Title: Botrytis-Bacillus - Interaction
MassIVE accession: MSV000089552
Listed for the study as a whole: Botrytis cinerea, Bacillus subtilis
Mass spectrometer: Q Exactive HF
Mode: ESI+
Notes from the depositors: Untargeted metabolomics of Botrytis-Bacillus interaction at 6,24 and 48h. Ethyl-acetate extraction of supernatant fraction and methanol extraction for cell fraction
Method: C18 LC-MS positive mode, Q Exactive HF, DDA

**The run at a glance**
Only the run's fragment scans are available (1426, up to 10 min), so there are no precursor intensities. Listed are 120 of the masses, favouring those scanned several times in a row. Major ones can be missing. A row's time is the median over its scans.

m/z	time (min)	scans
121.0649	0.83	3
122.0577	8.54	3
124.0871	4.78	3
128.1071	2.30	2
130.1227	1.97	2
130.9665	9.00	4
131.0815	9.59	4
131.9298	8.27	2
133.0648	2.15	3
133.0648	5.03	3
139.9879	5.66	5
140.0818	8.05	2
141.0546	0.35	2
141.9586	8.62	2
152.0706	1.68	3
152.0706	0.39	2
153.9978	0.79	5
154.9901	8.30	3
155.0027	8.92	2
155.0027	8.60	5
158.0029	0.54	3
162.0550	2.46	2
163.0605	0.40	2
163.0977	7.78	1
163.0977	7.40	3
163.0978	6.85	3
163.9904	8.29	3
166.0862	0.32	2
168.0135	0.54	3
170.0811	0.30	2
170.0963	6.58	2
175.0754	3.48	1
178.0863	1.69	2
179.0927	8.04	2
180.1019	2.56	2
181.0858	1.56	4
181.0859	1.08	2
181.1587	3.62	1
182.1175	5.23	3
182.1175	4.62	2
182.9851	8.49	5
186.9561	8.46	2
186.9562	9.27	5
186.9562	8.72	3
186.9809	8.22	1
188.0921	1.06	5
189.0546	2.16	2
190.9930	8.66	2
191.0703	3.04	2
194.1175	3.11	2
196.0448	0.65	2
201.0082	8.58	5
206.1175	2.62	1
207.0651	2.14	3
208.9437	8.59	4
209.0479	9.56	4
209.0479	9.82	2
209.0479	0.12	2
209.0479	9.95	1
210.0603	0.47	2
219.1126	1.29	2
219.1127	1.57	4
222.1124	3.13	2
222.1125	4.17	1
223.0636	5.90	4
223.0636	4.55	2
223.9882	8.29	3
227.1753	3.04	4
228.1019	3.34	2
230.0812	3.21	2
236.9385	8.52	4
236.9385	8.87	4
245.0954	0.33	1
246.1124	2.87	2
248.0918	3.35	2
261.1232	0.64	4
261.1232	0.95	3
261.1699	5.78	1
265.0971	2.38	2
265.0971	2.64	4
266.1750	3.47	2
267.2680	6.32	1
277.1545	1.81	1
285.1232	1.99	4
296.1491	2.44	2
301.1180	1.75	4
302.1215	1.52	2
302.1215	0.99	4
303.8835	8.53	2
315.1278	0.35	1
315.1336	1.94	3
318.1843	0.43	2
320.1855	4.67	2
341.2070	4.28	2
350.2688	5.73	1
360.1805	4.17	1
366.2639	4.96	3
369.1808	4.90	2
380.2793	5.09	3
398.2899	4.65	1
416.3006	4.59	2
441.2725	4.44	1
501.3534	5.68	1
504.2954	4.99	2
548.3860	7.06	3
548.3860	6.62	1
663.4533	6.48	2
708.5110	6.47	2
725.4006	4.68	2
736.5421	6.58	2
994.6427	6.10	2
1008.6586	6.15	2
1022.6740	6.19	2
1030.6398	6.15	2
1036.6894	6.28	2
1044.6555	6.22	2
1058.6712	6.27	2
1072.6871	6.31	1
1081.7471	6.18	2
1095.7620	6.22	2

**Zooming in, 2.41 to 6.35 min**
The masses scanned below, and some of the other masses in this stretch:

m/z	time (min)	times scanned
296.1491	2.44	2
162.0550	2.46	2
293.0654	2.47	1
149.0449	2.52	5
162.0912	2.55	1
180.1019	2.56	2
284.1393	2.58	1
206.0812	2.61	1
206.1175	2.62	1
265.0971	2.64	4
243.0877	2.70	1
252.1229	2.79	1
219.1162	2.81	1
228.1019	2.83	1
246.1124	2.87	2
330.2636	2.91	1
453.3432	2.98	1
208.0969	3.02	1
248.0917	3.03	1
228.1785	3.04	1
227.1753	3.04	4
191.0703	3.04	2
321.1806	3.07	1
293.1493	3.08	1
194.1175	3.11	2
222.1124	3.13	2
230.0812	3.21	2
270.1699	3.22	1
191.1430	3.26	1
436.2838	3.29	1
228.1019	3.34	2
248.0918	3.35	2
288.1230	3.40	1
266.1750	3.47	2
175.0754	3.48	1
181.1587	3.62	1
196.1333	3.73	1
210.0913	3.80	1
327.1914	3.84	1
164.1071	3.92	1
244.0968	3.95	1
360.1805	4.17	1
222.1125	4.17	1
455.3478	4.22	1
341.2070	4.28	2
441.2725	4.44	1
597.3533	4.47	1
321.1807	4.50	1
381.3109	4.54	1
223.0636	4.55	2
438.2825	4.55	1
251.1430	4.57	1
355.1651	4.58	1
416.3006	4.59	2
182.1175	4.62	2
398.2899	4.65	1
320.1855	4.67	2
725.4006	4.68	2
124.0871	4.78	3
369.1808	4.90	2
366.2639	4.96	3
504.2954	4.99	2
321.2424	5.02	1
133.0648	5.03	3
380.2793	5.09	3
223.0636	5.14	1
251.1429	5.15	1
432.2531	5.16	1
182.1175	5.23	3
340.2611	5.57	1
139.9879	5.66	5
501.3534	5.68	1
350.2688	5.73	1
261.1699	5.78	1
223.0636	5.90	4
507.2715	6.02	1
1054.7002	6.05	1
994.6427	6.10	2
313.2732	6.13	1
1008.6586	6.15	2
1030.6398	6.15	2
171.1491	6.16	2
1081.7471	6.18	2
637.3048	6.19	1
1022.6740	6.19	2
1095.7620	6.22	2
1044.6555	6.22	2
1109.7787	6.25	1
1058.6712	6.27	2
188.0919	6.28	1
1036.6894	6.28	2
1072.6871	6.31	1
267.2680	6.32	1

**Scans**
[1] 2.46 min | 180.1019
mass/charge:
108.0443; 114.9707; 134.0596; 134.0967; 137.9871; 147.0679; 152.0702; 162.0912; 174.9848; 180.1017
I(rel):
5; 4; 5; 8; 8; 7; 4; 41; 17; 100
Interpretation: C10H14NO2+; most likely C10H13NO2 as [M+H]+. No structure assigned. Estimated probability 0.93.
Peak assignments: 180.1017: precursor | 162.0912: C10H12NO+ (H2O lost) | 152.0702: C8H10NO2+ (C2H4 lost) | 147.0679: C9H9NO+• | 134.0967: C9H12N+ (CH2O2 lost) | 134.0596: C8H8NO+ (C2H6O lost) | 108.0443: C6H6NO+ (C4H8O lost)

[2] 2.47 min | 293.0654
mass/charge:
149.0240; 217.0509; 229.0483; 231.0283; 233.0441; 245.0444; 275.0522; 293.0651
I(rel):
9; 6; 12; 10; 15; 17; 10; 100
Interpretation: C14H13O7+; most likely C14H12O7 as [M+H]+. No structure assigned. Estimated probability 0.95.
Peak assignments: 293.0651: precursor | 245.0444: C13H9O5+ (CH4O2 lost) | 233.0441: C12H9O5+ (C2H4O2 lost) | 231.0283: C12H7O5+ (C2H6O2 lost) | 149.0240: C8H5O3+ (C6H8O4 lost)

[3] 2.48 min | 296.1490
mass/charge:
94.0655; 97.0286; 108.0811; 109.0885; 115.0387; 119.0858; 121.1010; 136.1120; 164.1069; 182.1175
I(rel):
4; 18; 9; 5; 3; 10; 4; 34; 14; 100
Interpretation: Ion formula C15H22NO5+; adduct and structure open. Estimated probability 0.99.
Peak assignments: 182.1175: C10H16NO2+ (C5H6O3 lost) | 164.1069: C10H14NO+ (C5H8O4 lost) | 136.1120: C9H14N+ (C6H8O5 lost) | 119.0858: C9H11+ (C6H11NO5 lost) | 108.0811: C7H10N+ (C8H12O5 lost) | 97.0286: C5H5O2+ (C10H17NO3 lost)

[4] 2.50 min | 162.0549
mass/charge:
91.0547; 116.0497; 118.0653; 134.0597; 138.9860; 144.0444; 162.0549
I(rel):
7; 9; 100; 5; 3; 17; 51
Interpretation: C9H7NO2, seen as [M+H]+. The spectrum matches Indole-3-carboxylic acid, O=C(O)c1c[nH]c2ccccc12 (MSI level 2). Isomers are not excluded.
Peak assignments: 162.0549: precursor | 144.0444: C9H6NO+ (H2O lost) | 134.0597: C8H8NO+ (CO lost) | 118.0653: C8H8N+ (CO2 lost) | 116.0497: C8H6N+ (CH2O2 lost) | 91.0547: C7H7+ (C2HNO2 lost)

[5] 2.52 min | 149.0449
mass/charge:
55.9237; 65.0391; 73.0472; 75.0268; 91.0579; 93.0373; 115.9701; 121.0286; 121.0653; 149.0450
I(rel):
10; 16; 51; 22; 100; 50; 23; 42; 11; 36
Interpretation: No formula scored well. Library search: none.

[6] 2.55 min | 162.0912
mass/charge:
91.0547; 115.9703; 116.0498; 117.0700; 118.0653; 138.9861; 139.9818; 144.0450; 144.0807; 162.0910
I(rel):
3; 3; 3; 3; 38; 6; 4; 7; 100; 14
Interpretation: C10H12NO+; most likely C10H11NO as [M+H]+. No structure assigned. Estimated probability 0.96.
Peak assignments: 162.0910: precursor | 144.0807: C10H10N+ (H2O lost) | 118.0653: C8H8N+ (C2H4O lost)

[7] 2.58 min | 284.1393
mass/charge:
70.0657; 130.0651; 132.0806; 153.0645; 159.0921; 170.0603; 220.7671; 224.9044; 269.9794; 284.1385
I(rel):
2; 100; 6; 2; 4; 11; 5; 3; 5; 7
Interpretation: C16H17N3O2, seen as [M+H]+. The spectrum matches cyclo(L-Trp-L-Pro), O=C1NC(Cc2c[nH]c3ccccc23)C(=O)N2CCCC12 (MSI level 2). Compound class: Organic acids and derivatives / Carboxylic acids and derivatives.
Peak assignments: 284.1385: precursor | 170.0603: C11H8NO+ (C5H10N2O lost) | 159.0921: C10H11N2+ tryptophan immonium | 132.0806: C9H10N+ (*Cc1c[nH]c2ccccc12) | 130.0651: C9H8N+ indolylmethyl (quinolinium) | 70.0657: C4H8N+ pyrrolinium (proline/pyrrolidine immonium)

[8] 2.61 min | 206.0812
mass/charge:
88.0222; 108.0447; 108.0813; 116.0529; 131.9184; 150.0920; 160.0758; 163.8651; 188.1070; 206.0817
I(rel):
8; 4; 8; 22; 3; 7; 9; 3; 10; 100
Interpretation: Tentative composition C11H12NO3+.

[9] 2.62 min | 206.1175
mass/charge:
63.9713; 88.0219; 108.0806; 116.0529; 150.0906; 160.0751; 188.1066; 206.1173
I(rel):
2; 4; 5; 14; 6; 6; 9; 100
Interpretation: Tentative composition C12H16NO2+. Estimated probability 0.60.
Peak assignments: 206.1173: precursor | 188.1066: C12H14NO+ (H2O lost) | 160.0751: C10H10NO+ (C2H6O lost) | 150.0906: C9H12NO+ (C3H4O lost) | 108.0806: C7H10N+ (C5H6O2 lost)

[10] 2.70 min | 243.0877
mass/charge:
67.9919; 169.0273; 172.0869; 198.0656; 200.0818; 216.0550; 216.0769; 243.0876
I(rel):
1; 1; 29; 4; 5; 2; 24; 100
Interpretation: C12H10N4O2, seen as [M+H]+; assigned to lumichrome, Cc1cc2nc3[nH]c(=O)[nH]c(=O)c3nc2cc1C. Estimated probability 0.94. Class: Pteridines and derivatives.
Peak assignments: 243.0876: precursor | 216.0769: C11H10N3O2+ (HCN lost) | 200.0818: C11H10N3O+ (HNCO lost) | 198.0656: C11H8N3O+ (CH3NO lost) | 172.0869: C10H10N3+ (C2HNO2 lost)
Structure candidates for C12H10N4O2 [M+H]+, most likely first: 94% lumichrome, Cc1cc2nc3[nH]c(=O)[nH]c(=O)c3nc2cc1C | 6% not listed

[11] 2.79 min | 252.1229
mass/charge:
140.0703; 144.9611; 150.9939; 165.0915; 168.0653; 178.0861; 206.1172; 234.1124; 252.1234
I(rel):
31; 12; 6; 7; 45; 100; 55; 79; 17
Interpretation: Ion formula C13H18NO4+; adduct and structure open. Estimated probability 1.00.
Peak assignments: 252.1234: precursor | 234.1124: C13H16NO3+ (H2O lost) | 206.1172: C12H16NO2+ (CH2O2 lost) | 178.0861: C10H12NO2+ (C3H6O2 lost) | 168.0653: C8H10NO3+ (C5H8O lost) | 165.0915: C10H13O2+ (C3H5NO2 lost) | 140.0703: C7H10NO2+ (C6H8O2 lost)

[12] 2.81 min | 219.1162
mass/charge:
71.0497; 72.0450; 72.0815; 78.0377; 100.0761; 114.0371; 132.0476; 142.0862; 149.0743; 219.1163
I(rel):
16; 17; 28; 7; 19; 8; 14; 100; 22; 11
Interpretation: C9H19N2O2S+; most likely C9H18N2O2S as [M+H]+. No structure assigned. Estimated probability 0.98. Class: Carboxylic acids and derivatives.
Peak assignments: 219.1163: precursor | 149.0743: C5H13N2OS+ (C4H6O lost) | 142.0862: C7H12NO2+ (C2H7NS lost) | 132.0476: C5H10NOS+ (C4H9NO lost) | 114.0371: C5H8NS+ (C4H11NO2 lost) | 100.0761: C5H10NO+ (C4H9NOS lost) | 78.0377: C2H8NS+ (C7H11NO2 lost) | 72.0815: C4H10N+ (C5H9NO2S lost) | 72.0450: C3H6NO+ (C6H13NOS lost) | 71.0497: C4H7O+ (C5H12N2OS lost)
Structure candidates for C9H18N2O2S [M+H]+, most likely first: 16% CC(C)C(=O)NCCC(=O)NCCS (in silico) | 8% N-[3-oxo-3-(2-sulfanylethylamino)propyl]butanamide, CCCC(=O)NCCC(=O)NCCS | 76% not listed

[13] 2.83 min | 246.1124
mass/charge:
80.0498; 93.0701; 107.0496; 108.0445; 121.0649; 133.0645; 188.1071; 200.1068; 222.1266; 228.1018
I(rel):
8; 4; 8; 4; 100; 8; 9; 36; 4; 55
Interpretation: Ion formula C14H16NO3+; adduct and structure open. Estimated probability 1.00.
Peak assignments: 228.1018: C14H14NO2+ (H2O lost) | 200.1068: C13H14NO+ (CH2O2 lost) | 188.1071: C12H14NO+ (C2H2O2 lost) | 133.0645: C9H9O+ (C5H7NO2 lost) | 121.0649: C8H9O+ (C6H7NO2 lost) | 107.0496: C7H7O+ (C7H9NO2 lost) | 80.0498: C5H6N+ (C9H10O3 lost)

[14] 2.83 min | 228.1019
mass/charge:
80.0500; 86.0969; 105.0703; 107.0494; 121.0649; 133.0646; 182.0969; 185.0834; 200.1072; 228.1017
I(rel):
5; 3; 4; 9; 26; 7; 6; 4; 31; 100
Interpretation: Ion formula C14H14NO2+; adduct and structure open. Estimated probability 0.99.
Peak assignments: 228.1017: precursor | 200.1072: C13H14NO+ (CO lost) | 185.0834: C12H11NO+• | 182.0969: C13H12N+ (CH2O2 lost) | 133.0646: C9H9O+ (C5H5NO lost) | 121.0649: C8H9O+ (C6H5NO lost) | 107.0494: C7H7O+ (C7H7NO lost) | 105.0703: C8H9+ (C6H5NO2 lost) | 80.0500: C5H6N+ (C9H8O2 lost)

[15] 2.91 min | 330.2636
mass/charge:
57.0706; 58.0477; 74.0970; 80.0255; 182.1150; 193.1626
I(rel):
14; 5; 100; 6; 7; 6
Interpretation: Tentative composition C18H36NO4+. Estimated probability 0.81.
Peak assignments: 74.0970: C4H12N+ | 57.0706: C4H9+
Structure candidates for C18H35NO4 [M+H]+, most likely first: 22% 3-[2-carboxyethyl(dodecyl)amino]propanoic acid, CCCCCCCCCCCCN(CCC(=O)O)CCC(=O)O | 4% 5-[2-(diethylamino)ethyl]-5-methylundecanedioic acid, CCN(CC)CCC(C)(CCCCCC(=O)O)CCCC(=O)O | 74% not listed

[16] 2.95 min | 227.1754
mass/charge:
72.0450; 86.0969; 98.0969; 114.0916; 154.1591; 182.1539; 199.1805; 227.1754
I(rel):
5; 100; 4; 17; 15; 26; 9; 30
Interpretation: Ion formula C12H23N2O2+; adduct and structure open. Estimated probability 1.00. Class: Carboxylic acids and derivatives.
Peak assignments: 227.1754: precursor | 199.1805: C11H23N2O+ (CO lost) | 182.1539: C11H20NO+ (CH3NO lost) | 154.1591: C10H20N+ (C2H3NO2 lost) | 114.0916: C6H12NO+ (C6H11NO lost) | 86.0969: C5H12N+ (C7H11NO2 lost) | 72.0450: C3H6NO+ (C9H17NO lost)

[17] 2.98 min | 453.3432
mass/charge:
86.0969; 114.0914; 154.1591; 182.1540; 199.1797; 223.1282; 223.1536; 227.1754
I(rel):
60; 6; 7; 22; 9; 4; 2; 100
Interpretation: Ion formula C24H45N4O4+; adduct and structure open. Estimated probability 0.99. Class: Carboxylic acids and derivatives.
Peak assignments: 227.1754: C12H23N2O2+ | 182.1540: C11H20NO+ | 154.1591: C10H20N+ | 114.0914: C6H12NO+ | 86.0969: C5H12N+

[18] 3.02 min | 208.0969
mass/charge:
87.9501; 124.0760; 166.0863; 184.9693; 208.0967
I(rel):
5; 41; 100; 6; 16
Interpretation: C11H14NO3+; most likely C11H13NO3 as [M+H]+. No structure assigned. Estimated probability 0.91.
Peak assignments: 208.0967: precursor | 166.0863: C9H12NO2+ (C2H2O lost) | 124.0760: C7H10NO+ (C4H4O2 lost)
Structure candidates for C11H13NO3 [M+H]+, most likely first: 8% 2-(acetylamino)-4-methylphenyl acetate, CC(=O)Nc1cc(C)ccc1OC(C)=O | 6% N-acetyl-N-(4-methoxyphenyl)acetamide, COc1ccc(N(C(C)=O)C(C)=O)cc1 | 5% N-(5-acetyl-2-methoxyphenyl)acetamide, COc1ccc(C(C)=O)cc1NC(C)=O | 81% not listed

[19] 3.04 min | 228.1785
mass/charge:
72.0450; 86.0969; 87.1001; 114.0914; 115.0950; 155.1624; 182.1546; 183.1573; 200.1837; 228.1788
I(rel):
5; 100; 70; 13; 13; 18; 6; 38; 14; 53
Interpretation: Ion formula C12H23N2O2+; adduct and structure open. The selected precursor is its M+1 isotope peak.

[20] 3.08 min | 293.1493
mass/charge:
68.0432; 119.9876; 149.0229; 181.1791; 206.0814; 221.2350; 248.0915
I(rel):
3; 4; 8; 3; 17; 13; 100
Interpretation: C15H21N2O4+; most likely C15H20N2O4 as [M+H]+. No structure assigned. Estimated probability 0.97.
Peak assignments: 248.0915: C13H14NO4+ (C2H7N lost) | 206.0814: C11H12NO3+ (C4H9NO lost) | 149.0229: C8H5O3+ (C7H16N2O lost)

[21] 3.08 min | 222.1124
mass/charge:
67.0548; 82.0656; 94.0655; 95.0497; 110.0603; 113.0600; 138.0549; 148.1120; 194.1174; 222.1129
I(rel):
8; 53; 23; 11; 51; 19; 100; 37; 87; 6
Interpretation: C12H16NO3+; most likely C12H15NO3 as [M+H]+. No structure assigned. Estimated probability 0.80.
Peak assignments: 222.1129: precursor | 194.1174: C11H16NO2+ (CO lost) | 148.1120: C10H14N+ (C2H2O3 lost) | 138.0549: C7H8NO2+ (C5H8O lost) | 113.0600: C6H9O2+ (C6H7NO lost) | 110.0603: C6H8NO+ (C6H8O2 lost) | 95.0497: C6H7O+ (C6H9NO2 lost) | 94.0655: C6H8N+ (C6H8O3 lost) | 82.0656: C5H8N+ (C7H8O3 lost) | 67.0548: C5H7+ (C7H9NO3 lost)
Structure candidates for C12H15NO3 [M+H]+, most likely first: 31% CCC(C)C1C(=O)OCc2ccc(C=O)n21 | 3% Cc1ccc(C=O)n1C1C(=O)OC(C)C1C (in silico) | 66% not listed

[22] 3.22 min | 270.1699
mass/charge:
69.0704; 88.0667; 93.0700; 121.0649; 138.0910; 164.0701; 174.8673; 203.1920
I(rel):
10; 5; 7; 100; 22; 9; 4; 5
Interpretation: C14H24NO4+; most likely C14H23NO4 as [M+H]+. No structure assigned. Estimated probability 0.77.
Peak assignments: 138.0910: C8H12NO+ (C6H12O3 lost) | 121.0649: C8H9O+ (C6H15NO3 lost) | 93.0700: C7H9+ (C7H15NO4 lost) | 69.0704: C5H9+

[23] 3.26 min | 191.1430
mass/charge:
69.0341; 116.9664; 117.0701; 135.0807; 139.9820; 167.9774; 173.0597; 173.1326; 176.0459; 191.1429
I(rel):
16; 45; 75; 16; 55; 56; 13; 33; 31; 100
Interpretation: Ion formula C13H19O+; adduct and structure open.

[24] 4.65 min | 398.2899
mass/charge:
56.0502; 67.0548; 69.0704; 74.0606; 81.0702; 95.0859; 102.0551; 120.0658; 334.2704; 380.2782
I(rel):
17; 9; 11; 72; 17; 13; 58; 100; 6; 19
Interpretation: C22H40NO5+; most likely C22H39NO5 as [M+H]+. No structure assigned. Estimated probability 0.80. Class: Carboxylic acids and derivatives.
Peak assignments: 120.0658: C4H10NO3+ | 102.0551: C4H8NO2+ | 95.0859: C7H11+ | 81.0702: C6H9+ | 74.0606: C3H8NO+ | 69.0704: C5H9+ | 67.0548: C5H7+ | 56.0502: C3H6N+

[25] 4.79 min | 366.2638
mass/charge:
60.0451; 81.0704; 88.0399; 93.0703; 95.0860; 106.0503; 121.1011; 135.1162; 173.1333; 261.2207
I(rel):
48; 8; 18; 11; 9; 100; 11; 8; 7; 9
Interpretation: C21H36NO4+; most likely C21H35NO4 as [M+H]+. No structure assigned. Estimated probability 0.98. Class: Carboxylic acids and derivatives.
Peak assignments: 173.1333: C13H17+ (C8H19NO4 lost) | 135.1162: C10H15+ | 121.1011: C9H13+ | 106.0503: C3H8NO3+ | 95.0860: C7H11+ | 93.0703: C7H9+ | 88.0399: C3H6NO2+ | 81.0704: C6H9+ | 60.0451: C2H6NO+

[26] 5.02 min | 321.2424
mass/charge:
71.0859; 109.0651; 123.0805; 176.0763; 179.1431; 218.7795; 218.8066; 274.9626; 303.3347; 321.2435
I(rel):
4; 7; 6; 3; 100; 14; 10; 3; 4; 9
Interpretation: Ion formula C20H33O3+; adduct and structure open. Estimated probability 0.94.
Peak assignments: 321.2435: precursor | 179.1431: C12H19O+ (C8H14O2 lost) | 123.0805: C8H11O+ (C12H22O2 lost) | 109.0651: C7H9O+

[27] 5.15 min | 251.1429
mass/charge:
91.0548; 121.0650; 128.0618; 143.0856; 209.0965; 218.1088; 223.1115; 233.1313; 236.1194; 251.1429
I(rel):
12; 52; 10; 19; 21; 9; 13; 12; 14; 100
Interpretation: Ion formula C18H19O+; adduct and structure open. Estimated probability 0.99.
Peak assignments: 251.1429: precursor | 236.1194: C17H16O+• | 223.1115: C16H15O+ (C2H4 lost) | 218.1088: C17H14+• | 209.0965: C15H13O+ (C3H6 lost) | 143.0856: C11H11+ (C7H8O lost) | 128.0618: C10H8+• | 121.0650: C8H9O+ (C10H10 lost) | 91.0548: C7H7+ (C11H12O lost)

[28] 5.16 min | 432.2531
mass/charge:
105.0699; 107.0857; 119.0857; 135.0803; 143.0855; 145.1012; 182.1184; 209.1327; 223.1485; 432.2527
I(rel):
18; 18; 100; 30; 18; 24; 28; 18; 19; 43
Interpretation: Ion formula C28H34NO3+; adduct and structure open. Estimated probability 0.94.
Peak assignments: 432.2527: precursor | 223.1485: C17H19+ | 209.1327: C16H17+ | 182.1184: C10H16NO2+ | 145.1012: C11H13+ | 143.0855: C11H11+ | 135.0803: C9H11O+ | 119.0857: C9H11+ | 107.0857: C8H11+ | 105.0699: C8H9+

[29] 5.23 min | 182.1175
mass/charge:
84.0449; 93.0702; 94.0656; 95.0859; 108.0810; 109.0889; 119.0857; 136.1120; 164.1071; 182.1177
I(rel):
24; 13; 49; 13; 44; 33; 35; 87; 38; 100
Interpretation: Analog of 2-Hydroxy-N-phenylpropanamide (CC(O)C(=O)Nc1ccccc1); mass difference +16.0313, +CH4. So [M+H]+ of C10H15NO2. The link is tentative.
Peak assignments: 182.1177: precursor | 164.1071: C10H14NO+ (H2O lost) | 136.1120: C9H14N+ (CH2O2 lost) | 119.0857: C9H11+ (CH5NO2 lost) | 108.0810: C7H10N+ (C3H6O2 lost) | 95.0859: C7H11+ (C3H5NO2 lost) | 94.0656: C6H8N+ (C4H8O2 lost) | 93.0702: C7H9+ (C3H7NO2 lost)

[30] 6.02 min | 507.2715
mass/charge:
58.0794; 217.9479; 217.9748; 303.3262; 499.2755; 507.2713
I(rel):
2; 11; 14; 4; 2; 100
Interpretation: Ion formula C29H40NaO6+; adduct and structure open. Another ion of the same compound would help confirm this.

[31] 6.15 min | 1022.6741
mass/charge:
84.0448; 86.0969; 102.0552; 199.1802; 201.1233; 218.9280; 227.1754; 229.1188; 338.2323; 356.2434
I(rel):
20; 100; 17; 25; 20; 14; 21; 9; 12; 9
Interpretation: C52H92N7O13+; most likely C52H91N7O13 as [M+H]+. No structure assigned. Estimated probability 0.98.
Peak assignments: 356.2434: C19H34NO5+ | 338.2323: C19H32NO4+ | 229.1188: C10H17N2O4+ | 227.1754: C12H23N2O2+ | 201.1233: C9H17N2O3+ | 199.1802: C11H23N2O+ | 102.0552: C4H8NO2+ | 86.0969: C5H12N+ | 84.0448: C4H6NO+

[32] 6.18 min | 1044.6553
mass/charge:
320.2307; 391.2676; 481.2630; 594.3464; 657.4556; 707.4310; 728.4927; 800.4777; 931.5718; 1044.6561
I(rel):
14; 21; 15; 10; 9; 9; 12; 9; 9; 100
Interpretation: Appears at about the same time as scan 31, and together they fit one molecule, C52H91N7O13, as [M+H]+ there and [M+Na]+ here. Level 2: Surfactin B | C52H91N7O13 | [M+Na]+ | CC(C)CCCCCCCCC1CC(=O)NC(CCC(=O)O)C(=O)NC(CC(C)C)C(=O)NC(CC(C)C)C(=O)NC(C(C)C)C(=O)NC(CC(=O)O)C(=O)NC(CC(C)C)C(=O)NC(CC(C)C)C(=O)O1 Chain, branch and double-bond positions are not determined.
Peak assignments: 1044.6561: precursor | 931.5718: C46H80N6NaO12+ (C6H11NO lost)

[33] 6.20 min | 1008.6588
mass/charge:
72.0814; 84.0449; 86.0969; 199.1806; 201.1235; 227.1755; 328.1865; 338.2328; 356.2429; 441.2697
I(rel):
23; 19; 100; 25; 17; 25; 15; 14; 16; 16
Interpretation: C51H90N7O13+; most likely C51H89N7O13 as [M+H]+. No structure assigned. Estimated probability 0.99.
Peak assignments: 441.2697: C20H41O10+ | 356.2429: C19H34NO5+ | 338.2328: C19H32NO4+ | 328.1865: C15H26N3O5+ | 227.1755: C12H23N2O2+ | 201.1235: C9H17N2O3+ | 199.1806: C11H23N2O+ | 86.0969: C5H12N+ | 84.0449: C4H6NO+ | 72.0814: C4H10N+
Structure candidates for C51H89N7O13 [M+H]+, most likely first: 27% CC(C)CCCCCCCCC1CC(=O)NC(CCC(=O)O)C(=O)NC(CC(C)C)C(=O)NC(CC(C)C)C(=O)NC(C(C)C)C(=O)NC(CC(=O)O)C(=O)NC(CC(C)C)C(=O)NC(C(C)C)C(=O)O1 | 5% CCCCCCCCCCCC1CC(=O)NC(CCC(=O)O)C(=O)NC(CC(C)C)C(=O)NC(CC(C)C)C(=O)NC(C(C)C)C(=O)NC(CC(=O)O)C(=O)NC(CC(C)C)C(=O)NC(C(C)C)C(=O)O1 (in silico) | 4% CCC(C)CCCCCCCC1CC(=O)NC(CCC(=O)O)C(=O)NC(CC(C)C)C(=O)NC(CC(C)C)C(=O)NC(C(C)C)C(=O)NC(CC(=O)O)C(=O)NC(CC(C)C)C(=O)NC(C(C)C)C(=O)O1 | 64% not listed

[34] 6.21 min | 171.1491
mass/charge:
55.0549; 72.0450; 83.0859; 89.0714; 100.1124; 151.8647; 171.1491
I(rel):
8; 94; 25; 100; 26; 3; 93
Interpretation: C9H19N2O+; most likely C9H18N2O as [M+H]+. No structure assigned. Estimated probability 0.89.
Peak assignments: 171.1491: precursor | 100.1124: C6H14N+ (C3H5NO lost) | 89.0714: C3H9N2O+ (C6H10 lost) | 83.0859: C6H11+ (C3H8N2O lost) | 72.0450: C3H6NO+ (C6H13N lost) | 55.0549: C4H7+ (C5H12N2O lost)
Structure candidates for C9H18N2O [M+H]+, most likely first: 28% 3-Cyclohexyl-1,1-dimethylurea, CN(C)C(=O)NC1CCCCC1 | 72% not listed

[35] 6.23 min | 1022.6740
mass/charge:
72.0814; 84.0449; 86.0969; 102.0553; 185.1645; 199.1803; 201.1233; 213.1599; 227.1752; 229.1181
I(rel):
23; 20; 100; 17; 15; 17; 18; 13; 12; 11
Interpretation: Appears at about the same time as scan 32, and the two masses fit one molecule, C52H91N7O13, as [M+Na]+ there and [M+H]+ here. So this ion is probably C52H92N7O13+.
Peak assignments: 229.1181: C10H17N2O4+ | 227.1752: C12H23N2O2+ | 213.1599: C11H21N2O2+ | 201.1233: C9H17N2O3+ | 199.1803: C11H23N2O+ | 185.1645: C10H21N2O+ | 102.0553: C4H8NO2+ | 86.0969: C5H12N+ | 84.0449: C4H6NO+ | 72.0814: C4H10N+
Structure candidates for C52H91N7O13 [M+H]+, most likely first: 44% CC(C)CCCCCCCCCC1CC(=O)NC(CCC(=O)O)C(=O)NC(CC(C)C)C(=O)NC(CC(C)C)C(=O)NC(C(C)C)C(=O)NC(CC(=O)O)C(=O)NC(CC(C)C)C(=O)NC(C(C)C)C(=O)O1 | 12% CCC(C)CCCCCCCCC1CC(=O)NC(CCC(=O)O)C(=O)NC(CC(C)C)C(=O)NC(CC(C)C)C(=O)NC(C(C)C)C(=O)NC(CC(=O)O)C(=O)NC(CC(C)C)C(=O)NC(C(C)C)C(=O)O1 | 4% CCCCCCCCCCCCCC1OC(=O)C(CC(C)C)NC(=O)C(CC(C)C)NC(=O)C(CC(=O)O)NC(=O)C(C(C)C)NC(=O)C(CC(C)C)NC(=O)C(C(C)C)NC(=O)C(CCC(=O)O)NC1=O | 40% not listed

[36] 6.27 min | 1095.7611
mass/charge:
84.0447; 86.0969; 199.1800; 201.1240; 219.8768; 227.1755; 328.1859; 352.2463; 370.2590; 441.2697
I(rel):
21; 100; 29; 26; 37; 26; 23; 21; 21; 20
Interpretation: Tentative composition C56H103N8O13+. Estimated probability 0.53.
Peak assignments: 441.2697: C20H41O10+ | 370.2590: C20H36NO5+ | 352.2463: C16H30N7O2+ | 328.1859: C13H24N6O4+• | 227.1755: C12H23N2O2+ | 201.1240: C9H17N2O3+ | 199.1800: C11H23N2O+ | 86.0969: C5H12N+ | 84.0447: C4H6NO+

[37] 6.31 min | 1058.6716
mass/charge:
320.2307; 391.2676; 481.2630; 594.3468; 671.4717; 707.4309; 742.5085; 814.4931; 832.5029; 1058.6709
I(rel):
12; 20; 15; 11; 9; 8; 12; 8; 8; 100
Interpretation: C53H93N7NaO13+; most likely C53H93N7O13 as [M+Na]+. No structure assigned. Estimated probability 0.99. Class: Peptidomimetics.

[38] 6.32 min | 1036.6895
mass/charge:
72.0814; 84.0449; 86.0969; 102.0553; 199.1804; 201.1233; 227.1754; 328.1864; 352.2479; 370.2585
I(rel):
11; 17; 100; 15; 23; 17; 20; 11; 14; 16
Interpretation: Comes out with scan 37, and together they fit one molecule, C53H93N7O13, as [M+Na]+ there and [M+H]+ here. So this ion is probably C53H94N7O13+.
Peak assignments: 370.2585: C20H36NO5+ | 352.2479: C20H34NO4+ | 328.1864: C15H26N3O5+ | 227.1754: C12H23N2O2+ | 201.1233: C9H17N2O3+ | 199.1804: C11H23N2O+ | 102.0553: C4H8NO2+ | 86.0969: C5H12N+ | 84.0449: C4H6NO+ | 72.0814: C4H10N+

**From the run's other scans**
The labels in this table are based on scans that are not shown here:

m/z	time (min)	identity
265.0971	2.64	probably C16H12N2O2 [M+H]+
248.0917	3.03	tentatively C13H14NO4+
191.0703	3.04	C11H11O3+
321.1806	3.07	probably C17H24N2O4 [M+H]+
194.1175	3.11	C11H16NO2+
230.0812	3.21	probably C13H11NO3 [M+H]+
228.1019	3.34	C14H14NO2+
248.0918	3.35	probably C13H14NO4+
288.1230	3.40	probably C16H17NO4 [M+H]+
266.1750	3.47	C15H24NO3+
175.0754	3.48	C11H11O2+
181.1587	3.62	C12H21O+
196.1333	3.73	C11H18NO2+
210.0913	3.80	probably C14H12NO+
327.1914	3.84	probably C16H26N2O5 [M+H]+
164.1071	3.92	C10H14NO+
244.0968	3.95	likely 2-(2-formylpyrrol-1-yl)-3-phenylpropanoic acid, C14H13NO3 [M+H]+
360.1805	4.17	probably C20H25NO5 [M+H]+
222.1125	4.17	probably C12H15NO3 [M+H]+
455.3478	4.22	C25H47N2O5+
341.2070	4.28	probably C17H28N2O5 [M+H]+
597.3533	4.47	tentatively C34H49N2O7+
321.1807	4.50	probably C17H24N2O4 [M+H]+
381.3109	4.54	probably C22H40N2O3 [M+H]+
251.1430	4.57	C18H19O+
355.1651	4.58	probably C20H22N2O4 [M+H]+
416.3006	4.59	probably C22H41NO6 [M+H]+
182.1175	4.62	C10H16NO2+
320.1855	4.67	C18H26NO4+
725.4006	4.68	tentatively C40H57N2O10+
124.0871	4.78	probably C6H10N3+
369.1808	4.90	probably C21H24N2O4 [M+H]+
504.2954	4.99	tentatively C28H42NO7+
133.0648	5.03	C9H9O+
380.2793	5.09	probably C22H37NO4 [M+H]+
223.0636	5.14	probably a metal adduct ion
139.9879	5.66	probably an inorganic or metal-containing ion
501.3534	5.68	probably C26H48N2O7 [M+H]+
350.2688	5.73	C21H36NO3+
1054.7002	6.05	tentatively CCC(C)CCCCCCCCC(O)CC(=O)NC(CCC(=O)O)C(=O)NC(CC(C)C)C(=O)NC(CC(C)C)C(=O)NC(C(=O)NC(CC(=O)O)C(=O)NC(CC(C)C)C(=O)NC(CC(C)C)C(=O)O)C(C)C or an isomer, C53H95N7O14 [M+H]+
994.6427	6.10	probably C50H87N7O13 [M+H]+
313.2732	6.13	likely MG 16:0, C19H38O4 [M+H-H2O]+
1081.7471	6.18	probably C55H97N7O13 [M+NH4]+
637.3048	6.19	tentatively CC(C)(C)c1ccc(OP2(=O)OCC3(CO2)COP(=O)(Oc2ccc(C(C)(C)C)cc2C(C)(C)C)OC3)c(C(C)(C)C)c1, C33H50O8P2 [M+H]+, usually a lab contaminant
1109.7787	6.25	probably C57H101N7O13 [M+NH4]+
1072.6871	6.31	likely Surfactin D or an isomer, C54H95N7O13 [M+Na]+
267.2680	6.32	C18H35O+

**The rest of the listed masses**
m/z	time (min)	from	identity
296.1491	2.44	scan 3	C15H22NO5+
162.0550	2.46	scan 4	putatively Indole-3-carboxylic acid, C9H7NO2 [M+H]+
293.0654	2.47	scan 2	probably C14H12O7 [M+H]+
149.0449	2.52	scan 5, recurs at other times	unknown (perhaps background, or a peak's tail)
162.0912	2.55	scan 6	probably C10H11NO [M+H]+
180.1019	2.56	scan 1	probably C10H13NO2 [M+H]+
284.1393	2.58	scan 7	putatively cyclo(L-Trp-L-Pro), C16H17N3O2 [M+H]+
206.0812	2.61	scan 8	tentatively C11H12NO3+
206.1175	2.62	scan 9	tentatively C12H16NO2+
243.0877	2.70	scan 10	lumichrome, C12H10N4O2 [M+H]+
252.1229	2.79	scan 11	C13H18NO4+
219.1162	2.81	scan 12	probably C9H18N2O2S [M+H]+
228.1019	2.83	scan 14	C14H14NO2+
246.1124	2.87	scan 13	C14H16NO3+
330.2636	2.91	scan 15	tentatively C18H36NO4+
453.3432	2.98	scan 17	C24H45N4O4+
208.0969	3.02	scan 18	probably C11H13NO3 [M+H]+
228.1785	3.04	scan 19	perhaps an isotope peak of C12H23N2O2+
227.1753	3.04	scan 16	C12H23N2O2+
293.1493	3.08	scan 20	probably C15H20N2O4 [M+H]+
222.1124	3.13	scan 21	probably C12H15NO3 [M+H]+
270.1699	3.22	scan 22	probably C14H23NO4 [M+H]+
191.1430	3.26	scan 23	probably C13H19O+
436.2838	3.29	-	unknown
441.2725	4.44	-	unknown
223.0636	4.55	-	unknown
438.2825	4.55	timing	probably [M+Na]+ of the molecule that gives 416.3006 (C22H41NO6)
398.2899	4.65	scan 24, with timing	probably [M+H-H2O]+ of the molecule that gives 416.3006 (C22H41NO6)
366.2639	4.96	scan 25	probably C21H35NO4 [M+H]+
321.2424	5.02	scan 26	C20H33O3+
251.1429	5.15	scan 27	C18H19O+
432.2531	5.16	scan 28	C28H34NO3+
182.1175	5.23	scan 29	probably C10H15NO2 [M+H]+
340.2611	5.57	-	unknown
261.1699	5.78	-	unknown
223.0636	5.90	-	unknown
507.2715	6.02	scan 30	probably C29H40NaO6+
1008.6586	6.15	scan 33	probably C51H89N7O13 [M+H]+
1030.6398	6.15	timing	probably [M+Na]+ of the molecule that gives 1008.6586 (C51H89N7O13)
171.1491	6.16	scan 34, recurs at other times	probably C9H18N2O [M+H]+ (perhaps background, or a peak's tail)
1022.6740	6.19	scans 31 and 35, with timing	probably [M+H]+ of the molecule that gives 1044.6555 (putatively Surfactin B or an isomer)
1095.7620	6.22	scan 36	tentatively C56H103N8O13+
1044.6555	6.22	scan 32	putatively Surfactin B or an isomer, C52H91N7O13 [M+Na]+
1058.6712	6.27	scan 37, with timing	probably [M+Na]+ of the molecule that gives 1036.6894 (C53H93N7O13)
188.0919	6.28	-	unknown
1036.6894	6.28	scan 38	probably C53H93N7O13 [M+H]+

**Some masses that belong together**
- At 4.59 min, 3 masses probably come from one molecule, C22H41NO6: 416.3006 [M+H]+, 438.2825 [M+Na]+ and 398.2899 [M+H-H2O]+.
- At 6.15 min, 2 masses probably come from one molecule, C51H89N7O13: 1008.6586 [M+H]+ and 1030.6398 [M+Na]+.
- At 6.22 min, 2 masses probably come from one molecule, putatively Surfactin B or an isomer (C52H91N7O13): 1044.6555 [M+Na]+ and 1022.6740 [M+H]+.
- At 6.28 min, 2 masses probably come from one molecule, C53H93N7O13: 1036.6894 [M+H]+ and 1058.6712 [M+Na]+.